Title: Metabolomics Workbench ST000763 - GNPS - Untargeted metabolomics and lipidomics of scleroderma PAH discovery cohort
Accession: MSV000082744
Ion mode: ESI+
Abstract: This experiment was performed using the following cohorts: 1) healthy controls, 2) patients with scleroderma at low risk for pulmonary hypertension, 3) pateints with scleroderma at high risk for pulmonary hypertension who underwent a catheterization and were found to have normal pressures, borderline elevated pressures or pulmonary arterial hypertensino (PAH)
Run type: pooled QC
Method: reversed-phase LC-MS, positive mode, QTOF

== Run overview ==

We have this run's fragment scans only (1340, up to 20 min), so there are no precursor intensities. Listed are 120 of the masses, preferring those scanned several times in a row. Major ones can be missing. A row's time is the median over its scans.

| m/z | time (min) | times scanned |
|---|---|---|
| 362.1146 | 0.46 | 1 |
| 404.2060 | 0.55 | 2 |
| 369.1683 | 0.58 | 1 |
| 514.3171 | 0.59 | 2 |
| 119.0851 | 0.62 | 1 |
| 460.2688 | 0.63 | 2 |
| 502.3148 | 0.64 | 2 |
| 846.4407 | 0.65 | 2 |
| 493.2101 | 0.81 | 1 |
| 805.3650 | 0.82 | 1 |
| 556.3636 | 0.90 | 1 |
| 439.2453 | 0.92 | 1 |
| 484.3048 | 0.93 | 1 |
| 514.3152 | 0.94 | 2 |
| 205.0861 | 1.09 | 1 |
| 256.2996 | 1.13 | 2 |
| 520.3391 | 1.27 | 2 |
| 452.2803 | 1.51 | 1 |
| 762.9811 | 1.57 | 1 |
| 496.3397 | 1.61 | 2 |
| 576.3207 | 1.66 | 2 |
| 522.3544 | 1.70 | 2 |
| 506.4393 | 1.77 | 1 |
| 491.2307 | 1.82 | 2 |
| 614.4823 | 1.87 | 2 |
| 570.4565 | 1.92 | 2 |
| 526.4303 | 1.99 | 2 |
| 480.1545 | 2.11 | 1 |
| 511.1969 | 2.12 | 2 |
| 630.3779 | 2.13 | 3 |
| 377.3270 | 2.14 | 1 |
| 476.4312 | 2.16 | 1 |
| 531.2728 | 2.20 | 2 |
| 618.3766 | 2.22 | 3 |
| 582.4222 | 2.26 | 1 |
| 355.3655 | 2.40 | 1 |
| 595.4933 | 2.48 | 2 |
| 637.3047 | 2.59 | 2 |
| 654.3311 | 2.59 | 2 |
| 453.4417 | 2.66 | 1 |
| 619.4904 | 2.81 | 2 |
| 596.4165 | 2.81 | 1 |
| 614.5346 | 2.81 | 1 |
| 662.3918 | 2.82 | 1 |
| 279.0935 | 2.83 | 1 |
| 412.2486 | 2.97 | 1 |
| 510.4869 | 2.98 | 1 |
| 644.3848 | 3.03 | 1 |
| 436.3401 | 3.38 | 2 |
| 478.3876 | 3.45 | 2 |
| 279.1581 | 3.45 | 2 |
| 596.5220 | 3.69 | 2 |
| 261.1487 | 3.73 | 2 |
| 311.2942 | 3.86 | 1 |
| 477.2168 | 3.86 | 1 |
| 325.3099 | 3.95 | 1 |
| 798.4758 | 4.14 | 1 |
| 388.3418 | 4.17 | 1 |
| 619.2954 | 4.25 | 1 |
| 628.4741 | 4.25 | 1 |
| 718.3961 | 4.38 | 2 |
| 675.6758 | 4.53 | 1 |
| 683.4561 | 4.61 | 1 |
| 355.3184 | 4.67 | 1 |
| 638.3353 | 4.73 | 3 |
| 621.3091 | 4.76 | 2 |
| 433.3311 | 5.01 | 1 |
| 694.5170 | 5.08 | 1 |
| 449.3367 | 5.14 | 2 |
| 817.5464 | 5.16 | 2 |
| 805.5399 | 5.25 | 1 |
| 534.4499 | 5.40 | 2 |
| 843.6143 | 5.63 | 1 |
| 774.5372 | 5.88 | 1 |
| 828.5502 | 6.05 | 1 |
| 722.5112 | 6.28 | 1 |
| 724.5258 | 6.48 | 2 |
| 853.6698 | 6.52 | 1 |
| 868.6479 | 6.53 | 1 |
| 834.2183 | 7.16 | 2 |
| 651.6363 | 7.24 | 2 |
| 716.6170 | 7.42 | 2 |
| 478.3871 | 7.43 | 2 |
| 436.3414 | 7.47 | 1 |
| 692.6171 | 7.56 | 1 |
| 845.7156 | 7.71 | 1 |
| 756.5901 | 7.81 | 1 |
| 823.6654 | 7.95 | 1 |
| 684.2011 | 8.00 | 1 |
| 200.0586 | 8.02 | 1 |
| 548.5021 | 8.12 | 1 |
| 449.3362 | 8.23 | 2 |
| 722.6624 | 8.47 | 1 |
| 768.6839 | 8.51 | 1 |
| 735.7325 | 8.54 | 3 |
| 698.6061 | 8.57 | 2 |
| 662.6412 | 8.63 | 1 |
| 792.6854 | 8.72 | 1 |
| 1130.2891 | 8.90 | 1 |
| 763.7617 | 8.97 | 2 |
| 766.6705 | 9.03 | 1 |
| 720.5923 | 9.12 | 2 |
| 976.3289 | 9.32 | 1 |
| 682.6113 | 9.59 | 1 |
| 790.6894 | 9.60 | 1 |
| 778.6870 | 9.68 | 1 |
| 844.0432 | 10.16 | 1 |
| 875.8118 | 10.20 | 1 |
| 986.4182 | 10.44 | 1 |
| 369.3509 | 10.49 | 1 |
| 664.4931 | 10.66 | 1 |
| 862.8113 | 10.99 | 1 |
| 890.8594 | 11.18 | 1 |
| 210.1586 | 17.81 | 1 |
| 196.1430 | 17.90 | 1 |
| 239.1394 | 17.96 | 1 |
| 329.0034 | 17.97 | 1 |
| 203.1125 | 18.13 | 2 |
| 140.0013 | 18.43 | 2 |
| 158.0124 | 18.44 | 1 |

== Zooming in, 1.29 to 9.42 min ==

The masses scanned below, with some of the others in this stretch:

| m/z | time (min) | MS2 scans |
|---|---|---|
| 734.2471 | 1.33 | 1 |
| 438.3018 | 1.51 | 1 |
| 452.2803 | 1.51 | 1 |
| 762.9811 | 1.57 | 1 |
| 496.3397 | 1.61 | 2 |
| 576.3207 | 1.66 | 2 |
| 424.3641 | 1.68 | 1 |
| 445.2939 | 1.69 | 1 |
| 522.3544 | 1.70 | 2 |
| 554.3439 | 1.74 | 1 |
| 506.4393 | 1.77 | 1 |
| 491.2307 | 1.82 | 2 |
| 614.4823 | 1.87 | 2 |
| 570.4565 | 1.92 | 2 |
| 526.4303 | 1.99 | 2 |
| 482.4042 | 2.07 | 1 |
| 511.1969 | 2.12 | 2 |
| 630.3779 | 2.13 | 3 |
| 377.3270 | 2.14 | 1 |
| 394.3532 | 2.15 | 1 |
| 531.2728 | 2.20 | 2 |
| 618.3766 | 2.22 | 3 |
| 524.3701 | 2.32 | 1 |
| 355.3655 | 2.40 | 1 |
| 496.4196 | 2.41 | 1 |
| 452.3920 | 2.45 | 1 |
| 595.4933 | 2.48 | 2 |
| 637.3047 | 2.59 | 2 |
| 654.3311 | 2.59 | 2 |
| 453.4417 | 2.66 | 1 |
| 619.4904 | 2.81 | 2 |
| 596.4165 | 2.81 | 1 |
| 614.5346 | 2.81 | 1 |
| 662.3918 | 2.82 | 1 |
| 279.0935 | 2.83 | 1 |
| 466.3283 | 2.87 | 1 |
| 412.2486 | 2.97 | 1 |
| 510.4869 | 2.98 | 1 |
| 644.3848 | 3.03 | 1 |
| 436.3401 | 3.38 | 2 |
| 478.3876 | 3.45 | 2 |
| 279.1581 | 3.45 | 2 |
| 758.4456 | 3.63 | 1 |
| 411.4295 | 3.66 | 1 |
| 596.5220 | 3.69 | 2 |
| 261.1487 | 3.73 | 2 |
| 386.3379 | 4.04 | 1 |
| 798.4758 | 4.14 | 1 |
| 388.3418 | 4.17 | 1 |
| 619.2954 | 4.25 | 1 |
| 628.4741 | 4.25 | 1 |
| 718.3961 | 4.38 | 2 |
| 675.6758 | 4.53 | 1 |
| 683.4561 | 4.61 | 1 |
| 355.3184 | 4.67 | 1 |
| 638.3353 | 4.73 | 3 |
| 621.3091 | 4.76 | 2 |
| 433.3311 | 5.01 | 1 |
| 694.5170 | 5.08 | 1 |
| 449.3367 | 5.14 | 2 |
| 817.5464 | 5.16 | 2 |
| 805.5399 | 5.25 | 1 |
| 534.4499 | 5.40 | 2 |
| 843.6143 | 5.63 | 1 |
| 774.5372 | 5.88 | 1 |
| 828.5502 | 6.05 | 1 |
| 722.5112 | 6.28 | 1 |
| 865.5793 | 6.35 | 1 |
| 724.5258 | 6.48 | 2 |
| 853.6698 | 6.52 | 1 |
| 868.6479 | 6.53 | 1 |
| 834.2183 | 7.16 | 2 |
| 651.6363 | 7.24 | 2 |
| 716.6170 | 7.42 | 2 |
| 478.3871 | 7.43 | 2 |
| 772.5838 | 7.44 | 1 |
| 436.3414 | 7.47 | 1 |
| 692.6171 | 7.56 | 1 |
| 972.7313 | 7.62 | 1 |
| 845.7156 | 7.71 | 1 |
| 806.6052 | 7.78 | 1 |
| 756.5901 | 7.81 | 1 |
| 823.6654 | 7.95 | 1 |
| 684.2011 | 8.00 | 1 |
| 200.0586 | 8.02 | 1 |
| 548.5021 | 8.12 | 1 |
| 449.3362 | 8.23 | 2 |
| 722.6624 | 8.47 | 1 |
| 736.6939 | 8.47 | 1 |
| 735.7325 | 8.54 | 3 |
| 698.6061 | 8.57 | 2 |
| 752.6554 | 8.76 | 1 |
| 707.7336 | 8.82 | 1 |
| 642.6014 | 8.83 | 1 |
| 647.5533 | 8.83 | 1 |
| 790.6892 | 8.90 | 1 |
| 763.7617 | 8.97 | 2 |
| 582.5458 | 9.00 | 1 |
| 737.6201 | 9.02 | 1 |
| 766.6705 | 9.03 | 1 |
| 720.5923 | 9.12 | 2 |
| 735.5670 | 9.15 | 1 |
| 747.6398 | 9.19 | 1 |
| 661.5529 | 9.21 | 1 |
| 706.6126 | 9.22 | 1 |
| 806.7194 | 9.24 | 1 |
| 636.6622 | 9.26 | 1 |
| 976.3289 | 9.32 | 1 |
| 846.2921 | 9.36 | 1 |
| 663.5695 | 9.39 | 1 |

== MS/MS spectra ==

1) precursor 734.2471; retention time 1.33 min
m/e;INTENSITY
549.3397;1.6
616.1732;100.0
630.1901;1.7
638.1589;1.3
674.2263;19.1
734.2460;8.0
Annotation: Tentative formulas, best first: C31H44NO19+ 0.59. Top candidate: [M+NH4]+ of C31H40O19. Under C31H44NO19+: fragment formulas: 674.2263 C29H40NO17+, 616.1732 C22H34NO19+. Precursor loses C2H4O2 to 674.2263.

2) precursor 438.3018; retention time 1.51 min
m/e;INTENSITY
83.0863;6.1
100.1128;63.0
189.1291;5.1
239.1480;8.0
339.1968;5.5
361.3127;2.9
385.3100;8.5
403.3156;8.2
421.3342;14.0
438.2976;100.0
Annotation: By mass alone: 100.1128 C6H14N+, 83.0863 C6H11+.

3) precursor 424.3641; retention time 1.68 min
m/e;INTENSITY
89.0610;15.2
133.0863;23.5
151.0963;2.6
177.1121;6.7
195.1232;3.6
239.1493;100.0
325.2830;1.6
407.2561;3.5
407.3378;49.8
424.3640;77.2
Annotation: Likely Laureth-5, CCCCCCCCCCCCOCCOCCOCCOCCOCCO or a close isomer (C22H46O6, [M+NH4]+). Likely class: Organooxygen compounds.
Fragment ions:
m/z 239.1493 C10H23O6+
m/z 407.3378 C22H47O6+ (NH3 lost)
m/z 424.3640 precursor

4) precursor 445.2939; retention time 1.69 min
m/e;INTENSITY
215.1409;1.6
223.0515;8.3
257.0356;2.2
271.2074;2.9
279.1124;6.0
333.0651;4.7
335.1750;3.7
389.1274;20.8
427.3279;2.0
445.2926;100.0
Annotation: Comes out with scan 3, and the two masses fit one molecule, C22H46O6, as [M+NH4]+ there and [M+K]+ here. So this ion is probably C22H46KO6+.

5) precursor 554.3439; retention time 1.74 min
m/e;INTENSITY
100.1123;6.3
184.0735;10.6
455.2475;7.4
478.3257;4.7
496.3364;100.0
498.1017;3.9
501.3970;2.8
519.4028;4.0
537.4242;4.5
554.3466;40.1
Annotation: Ion formula probably C26H53NO9P+. This spectrum alone may not be enough to confirm it.

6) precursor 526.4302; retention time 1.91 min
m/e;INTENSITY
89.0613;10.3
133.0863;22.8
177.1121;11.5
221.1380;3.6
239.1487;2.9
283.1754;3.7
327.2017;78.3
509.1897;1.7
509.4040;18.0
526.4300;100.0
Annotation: Likely formula C27H56O8 ([M+NH4]+, ion C27H60NO8+). Likely class: Organooxygen compounds.
Fragment ions:
m/z 283.1754 C12H27O7+
m/z 327.2017 C14H31O8+
m/z 509.4040 C27H57O8+ (NH3 lost)
m/z 526.4300 precursor

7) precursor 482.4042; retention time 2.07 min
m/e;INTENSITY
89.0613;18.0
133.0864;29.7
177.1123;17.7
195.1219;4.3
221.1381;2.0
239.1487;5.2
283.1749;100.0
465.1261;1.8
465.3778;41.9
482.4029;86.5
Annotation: Likely formula C25H52O7 ([M+NH4]+, ion C25H56NO7+).
Fragment ions:
m/z 195.1219 C8H19O5+
m/z 239.1487 C10H23O6+
m/z 283.1749 C12H27O7+
m/z 465.3778 C25H53O7+ (NH3 lost)
m/z 482.4029 precursor
Candidates for C25H52O7 [M+NH4]+, with the chance of each:
CCCCCCCCCCCCCOCCOCCOCCOCCOCCOCCO (0.22)
CCCCCCCCCCCC(C)OCCOCCOCCOCCOCCOCCO (in silico) (0.10)
none of these (0.68)

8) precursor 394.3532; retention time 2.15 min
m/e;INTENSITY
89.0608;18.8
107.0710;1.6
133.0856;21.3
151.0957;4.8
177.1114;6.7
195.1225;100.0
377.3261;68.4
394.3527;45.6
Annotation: Likely formula C21H44O5 ([M+NH4]+, ion C21H48NO5+). Likely class: Organooxygen compounds.
Fragment ions:
m/z 151.0957 C6H15O4+
m/z 195.1225 C8H19O5+
m/z 377.3261 C21H45O5+ (NH3 lost)
m/z 394.3527 precursor
Candidates for C21H44O5 [M+NH4]+, with the chance of each:
2-[2-[2-(2-tridecoxyethoxy)ethoxy]ethoxy]ethanol, CCCCCCCCCCCCCOCCOCCOCCOCCO (0.26)
2-[2-[2-[2-(11-methyldodecoxy)ethoxy]ethoxy]ethoxy]ethanol, CC(C)CCCCCCCCCCOCCOCCOCCOCCO (0.03)
none of these (0.71)

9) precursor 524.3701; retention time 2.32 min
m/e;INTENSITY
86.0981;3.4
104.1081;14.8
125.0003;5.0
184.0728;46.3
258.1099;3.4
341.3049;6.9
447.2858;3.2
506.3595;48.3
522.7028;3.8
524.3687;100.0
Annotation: lysophosphatidylcholine; LPC 18:0; C26H54NO7P; [M+H]+. Branching and the place of the chain on the backbone are not determined.
Fragment ions:
m/z 125.0003 C2H6O4P+
m/z 184.0728 C5H15NO4P+
m/z 258.1099 C8H21NO6P+
m/z 341.3049 C21H41O3+
m/z 447.2858 C23H44O6P+
m/z 506.3595 C26H53NO6P+ (H2O lost)
m/z 524.3687 precursor

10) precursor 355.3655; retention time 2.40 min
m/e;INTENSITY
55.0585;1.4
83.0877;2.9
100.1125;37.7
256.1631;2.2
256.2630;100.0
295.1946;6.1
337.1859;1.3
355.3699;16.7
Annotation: The ion is C22H47N2O+.
Fragment ions:
m/z 100.1125 C6H14N+
m/z 256.2630 C16H34NO+ (C6H13N lost)
m/z 355.3699 precursor

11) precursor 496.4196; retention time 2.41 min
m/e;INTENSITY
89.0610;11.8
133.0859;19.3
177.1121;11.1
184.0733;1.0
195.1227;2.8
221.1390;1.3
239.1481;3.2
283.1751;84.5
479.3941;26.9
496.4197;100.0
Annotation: Likely formula C26H54O7 ([M+NH4]+, ion C26H58NO7+). Likely class: Organooxygen compounds.
Fragment ions:
m/z 283.1751 C12H27O7+
m/z 479.3941 C26H55O7+ (NH3 lost)
m/z 496.4197 precursor

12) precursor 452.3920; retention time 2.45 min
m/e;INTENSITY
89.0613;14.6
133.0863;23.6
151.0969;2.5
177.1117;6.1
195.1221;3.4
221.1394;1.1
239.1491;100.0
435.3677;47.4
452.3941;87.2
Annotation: Likely formula C24H50O6 ([M+NH4]+, ion C24H54NO6+). Likely class: Organooxygen compounds.
Fragment ions:
m/z 239.1491 C10H23O6+
m/z 435.3677 C24H51O6+ (NH3 lost)
m/z 452.3941 precursor
Candidates for C24H50O6 [M+NH4]+, with the chance of each:
CCCCCCCCCCCCCCOCCOCCOCCOCCOCCO (0.43)
CCCCCCCCCCCCC(C)OCCOCCOCCOCCOCCO (in silico) (0.05)
none of these (0.52)

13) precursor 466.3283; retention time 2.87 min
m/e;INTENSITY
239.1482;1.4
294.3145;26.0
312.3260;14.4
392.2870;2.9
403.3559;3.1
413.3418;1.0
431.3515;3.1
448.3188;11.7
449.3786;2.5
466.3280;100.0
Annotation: Likely formula C23H48NO6P ([M+H]+, ion C23H49NO6P+). Likely class: Glycerophospholipids.
Fragment ions:
m/z 294.3145 C20H40N+
m/z 312.3260 C20H42NO+
m/z 448.3188 C23H47NO5P+ (H2O lost)
m/z 466.3280 precursor

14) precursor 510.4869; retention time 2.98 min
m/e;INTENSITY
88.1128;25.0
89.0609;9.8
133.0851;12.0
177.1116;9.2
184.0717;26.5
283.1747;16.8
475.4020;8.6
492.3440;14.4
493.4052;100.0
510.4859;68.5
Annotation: By mass alone: 88.1128 C5H14N+.

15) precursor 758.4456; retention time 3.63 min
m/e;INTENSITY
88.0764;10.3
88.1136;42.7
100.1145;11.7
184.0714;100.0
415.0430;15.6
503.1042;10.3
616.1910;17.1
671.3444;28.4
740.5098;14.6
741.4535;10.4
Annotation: By mass alone: 88.0764 C4H10NO+.

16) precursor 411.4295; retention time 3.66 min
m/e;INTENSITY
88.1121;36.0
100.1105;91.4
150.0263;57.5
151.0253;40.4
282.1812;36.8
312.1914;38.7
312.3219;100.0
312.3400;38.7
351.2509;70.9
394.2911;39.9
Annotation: By mass alone: 88.1121 C5H14N+.

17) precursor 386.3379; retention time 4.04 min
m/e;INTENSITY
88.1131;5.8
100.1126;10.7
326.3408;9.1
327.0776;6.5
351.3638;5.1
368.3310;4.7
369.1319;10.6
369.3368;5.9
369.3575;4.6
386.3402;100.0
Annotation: By mass alone: 100.1126 C6H14N+.

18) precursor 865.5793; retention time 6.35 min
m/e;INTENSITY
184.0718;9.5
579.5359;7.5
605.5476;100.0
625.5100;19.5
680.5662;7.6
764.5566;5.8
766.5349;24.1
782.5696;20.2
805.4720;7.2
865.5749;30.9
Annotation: Likely the lipid PI 36:1 (C45H85O13P, [M+H]+).
Fragment ions:
m/z 579.5359 C37H71O4+
m/z 605.5476 C39H73O4+
m/z 865.5749 precursor

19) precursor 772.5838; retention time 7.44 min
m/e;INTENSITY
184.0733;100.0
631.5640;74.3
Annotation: The ion is C43H83NO8P+. Likely class: Glycerophospholipids.
Fragment ions:
m/z 184.0733 C5H15NO4P+
m/z 631.5640 C41H75O4+

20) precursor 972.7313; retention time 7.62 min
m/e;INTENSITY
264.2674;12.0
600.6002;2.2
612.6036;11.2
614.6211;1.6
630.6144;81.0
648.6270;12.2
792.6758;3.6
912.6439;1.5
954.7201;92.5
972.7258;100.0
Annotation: Formula C54H101NO13 ([M+H]+), rings plus double bonds: 5. No structure assigned.
Fragment ions:
m/z 264.2674 C18H34N+
m/z 648.6270 C42H82NO3+
m/z 954.7201 C54H100NO12+ (H2O lost)
m/z 972.7258 precursor

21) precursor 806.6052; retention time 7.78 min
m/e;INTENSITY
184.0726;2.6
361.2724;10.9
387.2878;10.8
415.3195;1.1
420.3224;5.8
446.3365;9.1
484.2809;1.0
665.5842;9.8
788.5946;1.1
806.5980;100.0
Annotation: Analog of PE O-38:6; mass difference +56.0626, +C4H8. So [M+H]+ of C47H84NO7P. Treat the relationship as a lead only.
Fragment ions:
m/z 184.0726 C5H15NO4P+
m/z 361.2724 C23H37O3+
m/z 387.2878 C25H39O3+
m/z 420.3224 C22H47NO4P+
m/z 806.5980 precursor

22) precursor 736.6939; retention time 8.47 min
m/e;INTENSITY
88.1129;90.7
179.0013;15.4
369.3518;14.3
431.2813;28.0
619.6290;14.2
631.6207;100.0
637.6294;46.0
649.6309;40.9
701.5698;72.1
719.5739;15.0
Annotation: Ion formula probably C50H90NO2+.
Fragment ions:
m/z 369.3518 C27H45+
m/z 631.6207 C46H79+
m/z 637.6294 C45H81O+ (C5H9NO lost)
m/z 649.6309 C46H81O+ (C4H9NO lost)

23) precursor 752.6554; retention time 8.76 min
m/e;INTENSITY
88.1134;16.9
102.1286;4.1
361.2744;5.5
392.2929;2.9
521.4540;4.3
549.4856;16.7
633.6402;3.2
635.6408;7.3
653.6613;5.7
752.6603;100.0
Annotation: By mass alone: 102.1286 C6H16N+.

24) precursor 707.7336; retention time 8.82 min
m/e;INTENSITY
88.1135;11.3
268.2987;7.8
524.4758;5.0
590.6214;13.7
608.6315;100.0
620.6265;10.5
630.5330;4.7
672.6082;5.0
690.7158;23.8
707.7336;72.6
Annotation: Tentative formulas, best first: C46H95N2O2+ 0.11.

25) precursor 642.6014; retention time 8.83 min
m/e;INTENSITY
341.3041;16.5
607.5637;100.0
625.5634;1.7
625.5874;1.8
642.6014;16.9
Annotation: Ion formula probably C39H80NO5+.
Fragment ions:
m/z 341.3041 C21H41O3+
m/z 607.5637 C39H75O4+ (H2O + NH3 lost)
m/z 642.6014 precursor

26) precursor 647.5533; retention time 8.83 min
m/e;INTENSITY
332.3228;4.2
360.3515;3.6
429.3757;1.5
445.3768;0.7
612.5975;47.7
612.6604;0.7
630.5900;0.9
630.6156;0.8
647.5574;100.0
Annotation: Ion formula probably C39H76NaO5+.

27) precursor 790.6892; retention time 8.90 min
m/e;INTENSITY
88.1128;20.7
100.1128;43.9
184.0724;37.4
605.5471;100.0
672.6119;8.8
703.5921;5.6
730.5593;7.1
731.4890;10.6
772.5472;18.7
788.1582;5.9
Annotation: By mass alone: 100.1128 C6H14N+, 88.1128 C5H14N+.

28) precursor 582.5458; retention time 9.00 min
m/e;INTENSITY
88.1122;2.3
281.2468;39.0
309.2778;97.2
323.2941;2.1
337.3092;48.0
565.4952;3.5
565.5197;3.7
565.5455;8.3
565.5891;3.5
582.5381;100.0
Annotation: Tentative formulas, best first: C36H72NO4+ 0.82. Under C36H72NO4+: fragment formulas: 337.3092 C22H41O2+, 309.2778 C20H37O2+, 281.2468 C18H33O2+.

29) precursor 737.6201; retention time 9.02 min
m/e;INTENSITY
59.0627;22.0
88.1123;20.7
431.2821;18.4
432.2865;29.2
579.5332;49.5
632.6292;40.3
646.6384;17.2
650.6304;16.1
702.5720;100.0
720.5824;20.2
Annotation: Ion formula probably C47H81N2O4+. This ion alone may not settle the call.

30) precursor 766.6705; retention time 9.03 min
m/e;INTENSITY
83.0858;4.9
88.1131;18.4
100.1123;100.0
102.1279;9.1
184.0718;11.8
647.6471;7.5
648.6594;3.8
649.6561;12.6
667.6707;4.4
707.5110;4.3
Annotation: By mass alone: 102.1279 C6H16N+, 100.1123 C6H14N+.

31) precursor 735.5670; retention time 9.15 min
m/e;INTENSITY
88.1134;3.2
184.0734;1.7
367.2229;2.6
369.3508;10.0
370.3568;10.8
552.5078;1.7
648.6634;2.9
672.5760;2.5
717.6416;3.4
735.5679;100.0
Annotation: Likely the lipid CE 22:6;O (C49H76O3, [M+Na]+). This ion alone may not settle the call.
Fragment ions:
m/z 367.2229 C22H32NaO3+
m/z 735.5679 precursor

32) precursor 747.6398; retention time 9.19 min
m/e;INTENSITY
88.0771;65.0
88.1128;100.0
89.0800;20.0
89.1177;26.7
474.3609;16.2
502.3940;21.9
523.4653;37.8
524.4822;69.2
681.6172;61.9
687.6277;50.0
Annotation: Ion formula probably C49H83N2O3+. This ion alone may not settle the call.
Fragment ions:
m/z 88.1128 C5H14N+
m/z 474.3609 C32H46N2O+•
m/z 502.3940 C34H50N2O+•
m/z 523.4653 C35H59N2O+
m/z 524.4822 C36H62NO+
m/z 681.6172 C46H81O3+ (C3H2N2 lost)

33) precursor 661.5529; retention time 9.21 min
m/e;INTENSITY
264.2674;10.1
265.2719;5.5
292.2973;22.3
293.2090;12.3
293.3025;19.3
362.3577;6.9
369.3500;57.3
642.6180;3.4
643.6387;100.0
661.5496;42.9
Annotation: Ion formula probably C45H73O3+. A better scan would help confirm this.

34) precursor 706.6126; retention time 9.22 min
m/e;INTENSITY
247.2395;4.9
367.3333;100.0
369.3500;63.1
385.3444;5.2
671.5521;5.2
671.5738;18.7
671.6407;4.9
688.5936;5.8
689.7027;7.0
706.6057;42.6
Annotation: The ion is C47H80NO3+. A better scan would help confirm this.

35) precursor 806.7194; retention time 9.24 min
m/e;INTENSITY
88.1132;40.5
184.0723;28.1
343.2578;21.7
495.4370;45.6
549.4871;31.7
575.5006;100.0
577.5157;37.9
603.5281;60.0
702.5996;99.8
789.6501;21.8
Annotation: The ion is C50H96NO6+.

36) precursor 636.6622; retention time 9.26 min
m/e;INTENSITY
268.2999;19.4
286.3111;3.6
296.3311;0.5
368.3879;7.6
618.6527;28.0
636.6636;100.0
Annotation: Tentatively N-[(2S,3R)-3-hydroxyoctadecan-2-yl]tetracosanamide, CCCCCCCCCCCCCCCCCCCCCCCC(=O)NC(C)C(O)CCCCCCCCCCCCCCC or a related isomer (C42H85NO2, [M+H]+).
Fragment ions:
m/z 268.2999 C18H38N+
m/z 286.3111 C18H40NO+
m/z 368.3879 C24H50NO+
m/z 618.6527 C42H84NO+ (H2O lost)
m/z 636.6636 precursor

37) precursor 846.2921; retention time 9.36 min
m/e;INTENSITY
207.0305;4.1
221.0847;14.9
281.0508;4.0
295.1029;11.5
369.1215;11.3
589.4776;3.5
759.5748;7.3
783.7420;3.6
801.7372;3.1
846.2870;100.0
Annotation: Reads as siloxane background ion.

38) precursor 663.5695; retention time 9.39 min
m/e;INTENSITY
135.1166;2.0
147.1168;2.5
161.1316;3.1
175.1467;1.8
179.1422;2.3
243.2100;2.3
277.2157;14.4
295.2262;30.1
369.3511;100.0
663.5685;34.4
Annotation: Likely formula C45H74O3 ([M+H]+, ion C45H75O3+). Likely class: Steroids and steroid derivatives.
Fragment ions:
m/z 277.2157 C18H29O2+
m/z 295.2262 C18H31O3+
m/z 369.3511 C27H45+
m/z 663.5685 precursor
Candidates for C45H74O3 [M+H]+, with the chance of each:
CCCCCc1oc(CCCCCCC(=O)OC2CCC3(C)C(=CCC4C3CCC3(C)C(C(C)CCCC(C)C)CCC43)C2)c(C)c1C (0.14)
none of these (0.86)

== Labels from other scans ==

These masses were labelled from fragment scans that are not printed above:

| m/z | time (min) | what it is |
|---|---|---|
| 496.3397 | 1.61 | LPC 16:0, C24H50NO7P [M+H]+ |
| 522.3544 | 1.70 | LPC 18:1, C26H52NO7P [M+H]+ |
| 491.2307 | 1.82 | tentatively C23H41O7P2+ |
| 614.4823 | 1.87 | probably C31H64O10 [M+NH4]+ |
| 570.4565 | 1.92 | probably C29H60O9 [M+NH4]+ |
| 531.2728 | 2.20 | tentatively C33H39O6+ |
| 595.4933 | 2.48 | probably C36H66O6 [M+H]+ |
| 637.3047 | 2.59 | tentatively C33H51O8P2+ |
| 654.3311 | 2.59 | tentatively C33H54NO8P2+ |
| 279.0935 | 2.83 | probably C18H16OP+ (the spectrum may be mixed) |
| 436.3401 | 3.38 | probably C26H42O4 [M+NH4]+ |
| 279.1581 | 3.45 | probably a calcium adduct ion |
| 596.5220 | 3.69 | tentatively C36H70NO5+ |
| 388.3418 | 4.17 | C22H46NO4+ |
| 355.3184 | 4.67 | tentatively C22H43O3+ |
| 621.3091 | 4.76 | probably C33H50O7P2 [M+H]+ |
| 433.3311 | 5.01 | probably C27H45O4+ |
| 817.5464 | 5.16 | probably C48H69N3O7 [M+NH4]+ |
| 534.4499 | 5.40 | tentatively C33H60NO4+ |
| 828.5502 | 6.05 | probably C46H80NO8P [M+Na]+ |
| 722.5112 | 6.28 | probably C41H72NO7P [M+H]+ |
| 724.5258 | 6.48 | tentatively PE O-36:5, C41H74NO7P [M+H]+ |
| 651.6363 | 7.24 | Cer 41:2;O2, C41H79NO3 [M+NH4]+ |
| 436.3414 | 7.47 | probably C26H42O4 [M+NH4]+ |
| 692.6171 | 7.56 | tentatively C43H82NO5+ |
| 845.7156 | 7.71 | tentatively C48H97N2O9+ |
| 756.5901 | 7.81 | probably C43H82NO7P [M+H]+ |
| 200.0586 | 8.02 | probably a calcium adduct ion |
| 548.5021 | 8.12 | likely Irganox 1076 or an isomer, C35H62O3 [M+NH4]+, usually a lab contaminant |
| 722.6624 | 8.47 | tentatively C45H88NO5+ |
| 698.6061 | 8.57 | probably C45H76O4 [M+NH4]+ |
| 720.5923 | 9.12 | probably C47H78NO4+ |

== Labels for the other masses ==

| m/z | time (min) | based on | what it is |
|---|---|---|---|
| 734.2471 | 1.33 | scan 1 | unassigned |
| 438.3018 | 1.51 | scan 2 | unassigned |
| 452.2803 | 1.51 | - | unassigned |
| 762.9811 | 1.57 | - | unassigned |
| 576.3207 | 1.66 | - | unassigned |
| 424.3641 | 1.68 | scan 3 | likely Laureth-5 or an isomer, C22H46O6 [M+NH4]+, usually a lab contaminant |
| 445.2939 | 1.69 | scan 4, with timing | probably [M+K]+ of the molecule that gives 424.3641 (likely Laureth-5 or an isomer), usually a lab contaminant |
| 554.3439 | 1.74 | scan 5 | tentatively C26H53NO9P+ |
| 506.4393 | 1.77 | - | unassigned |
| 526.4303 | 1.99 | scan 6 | probably C27H56O8 [M+NH4]+ |
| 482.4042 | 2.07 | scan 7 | probably C25H52O7 [M+NH4]+ |
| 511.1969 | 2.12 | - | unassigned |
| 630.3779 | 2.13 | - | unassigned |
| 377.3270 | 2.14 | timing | probably [M+H]+ of the molecule that gives 394.3532 (C21H44O5) |
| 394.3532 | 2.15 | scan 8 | probably C21H44O5 [M+NH4]+ |
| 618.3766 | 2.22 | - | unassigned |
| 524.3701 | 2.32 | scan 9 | LPC 18:0, C26H54NO7P [M+H]+ |
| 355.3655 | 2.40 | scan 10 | C22H47N2O+ |
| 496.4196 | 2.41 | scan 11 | probably C26H54O7 [M+NH4]+, in a PEG-type series, so probably a contaminant |
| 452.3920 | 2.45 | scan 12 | probably C24H50O6 [M+NH4]+, in a PEG-type series, so probably a contaminant |
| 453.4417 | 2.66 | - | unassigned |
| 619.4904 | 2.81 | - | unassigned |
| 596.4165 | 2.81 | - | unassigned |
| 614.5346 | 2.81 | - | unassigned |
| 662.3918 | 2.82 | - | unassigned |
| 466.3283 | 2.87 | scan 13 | probably C23H48NO6P [M+H]+ |
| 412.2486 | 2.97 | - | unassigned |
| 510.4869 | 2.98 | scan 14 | unassigned |
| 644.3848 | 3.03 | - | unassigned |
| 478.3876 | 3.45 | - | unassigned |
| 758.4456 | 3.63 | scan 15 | unassigned |
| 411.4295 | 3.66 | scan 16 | unassigned |
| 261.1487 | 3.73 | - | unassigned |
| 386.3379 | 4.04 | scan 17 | unassigned |
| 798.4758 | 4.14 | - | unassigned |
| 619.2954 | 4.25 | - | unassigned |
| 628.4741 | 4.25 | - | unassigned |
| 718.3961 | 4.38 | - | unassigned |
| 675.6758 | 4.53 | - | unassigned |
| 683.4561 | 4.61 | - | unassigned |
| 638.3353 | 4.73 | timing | probably [M+NH4]+ of the molecule that gives 621.3091 (C33H50O7P2) |
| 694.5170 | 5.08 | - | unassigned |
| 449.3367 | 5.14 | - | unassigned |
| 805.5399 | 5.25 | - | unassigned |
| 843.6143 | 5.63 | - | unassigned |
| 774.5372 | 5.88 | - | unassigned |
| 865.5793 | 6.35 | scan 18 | likely PI 36:1, C45H85O13P [M+H]+ |
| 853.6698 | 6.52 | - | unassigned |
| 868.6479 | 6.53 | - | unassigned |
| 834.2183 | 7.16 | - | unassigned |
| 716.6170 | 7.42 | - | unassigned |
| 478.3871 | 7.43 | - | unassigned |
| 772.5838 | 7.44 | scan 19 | C43H83NO8P+ |
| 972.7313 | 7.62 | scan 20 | probably C54H101NO13 [M+H]+ |
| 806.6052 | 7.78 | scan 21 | probably C47H84NO7P [M+H]+ |
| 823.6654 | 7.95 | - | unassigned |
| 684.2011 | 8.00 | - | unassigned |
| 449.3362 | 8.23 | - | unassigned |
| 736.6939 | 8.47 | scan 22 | tentatively C50H90NO2+ |
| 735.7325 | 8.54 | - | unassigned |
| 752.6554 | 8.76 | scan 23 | unassigned |
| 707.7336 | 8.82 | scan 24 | unassigned |
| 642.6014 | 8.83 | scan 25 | tentatively C39H80NO5+ |
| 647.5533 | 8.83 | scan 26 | tentatively C39H76NaO5+ |
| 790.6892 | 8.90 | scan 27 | unassigned |
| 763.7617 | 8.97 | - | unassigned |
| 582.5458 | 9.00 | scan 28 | unassigned |
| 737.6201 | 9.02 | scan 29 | tentatively C47H81N2O4+ |
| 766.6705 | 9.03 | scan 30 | unassigned |
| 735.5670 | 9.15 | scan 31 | likely CE 22:6;O, C49H76O3 [M+Na]+ |
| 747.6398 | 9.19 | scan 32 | tentatively C49H83N2O3+ |
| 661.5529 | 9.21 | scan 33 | tentatively C45H73O3+ |
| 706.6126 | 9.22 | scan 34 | probably C47H80NO3+ |
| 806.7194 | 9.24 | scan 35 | probably C50H96NO6+ |
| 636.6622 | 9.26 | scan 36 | tentatively N-[(2S,3R)-3-hydroxyoctadecan-2-yl]tetracosanamide or an isomer, C42H85NO2 [M+H]+ |
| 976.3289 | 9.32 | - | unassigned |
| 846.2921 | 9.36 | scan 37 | probably a siloxane background ion |
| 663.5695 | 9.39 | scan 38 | probably C45H74O3 [M+H]+ |

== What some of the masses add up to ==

- At 1.68 min, 2 masses probably come from one molecule, likely Laureth-5 or an isomer (C22H46O6), usually a lab contaminant: 424.3641 [M+NH4]+ and 445.2939 [M+K]+.
- At 2.15 min, 2 masses probably come from one molecule, C21H44O5: 394.3532 [M+NH4]+ and 377.3270 [M+H]+.
- At 4.76 min, 2 masses probably come from one molecule, C33H50O7P2: 621.3091 [M+H]+ and 638.3353 [M+NH4]+.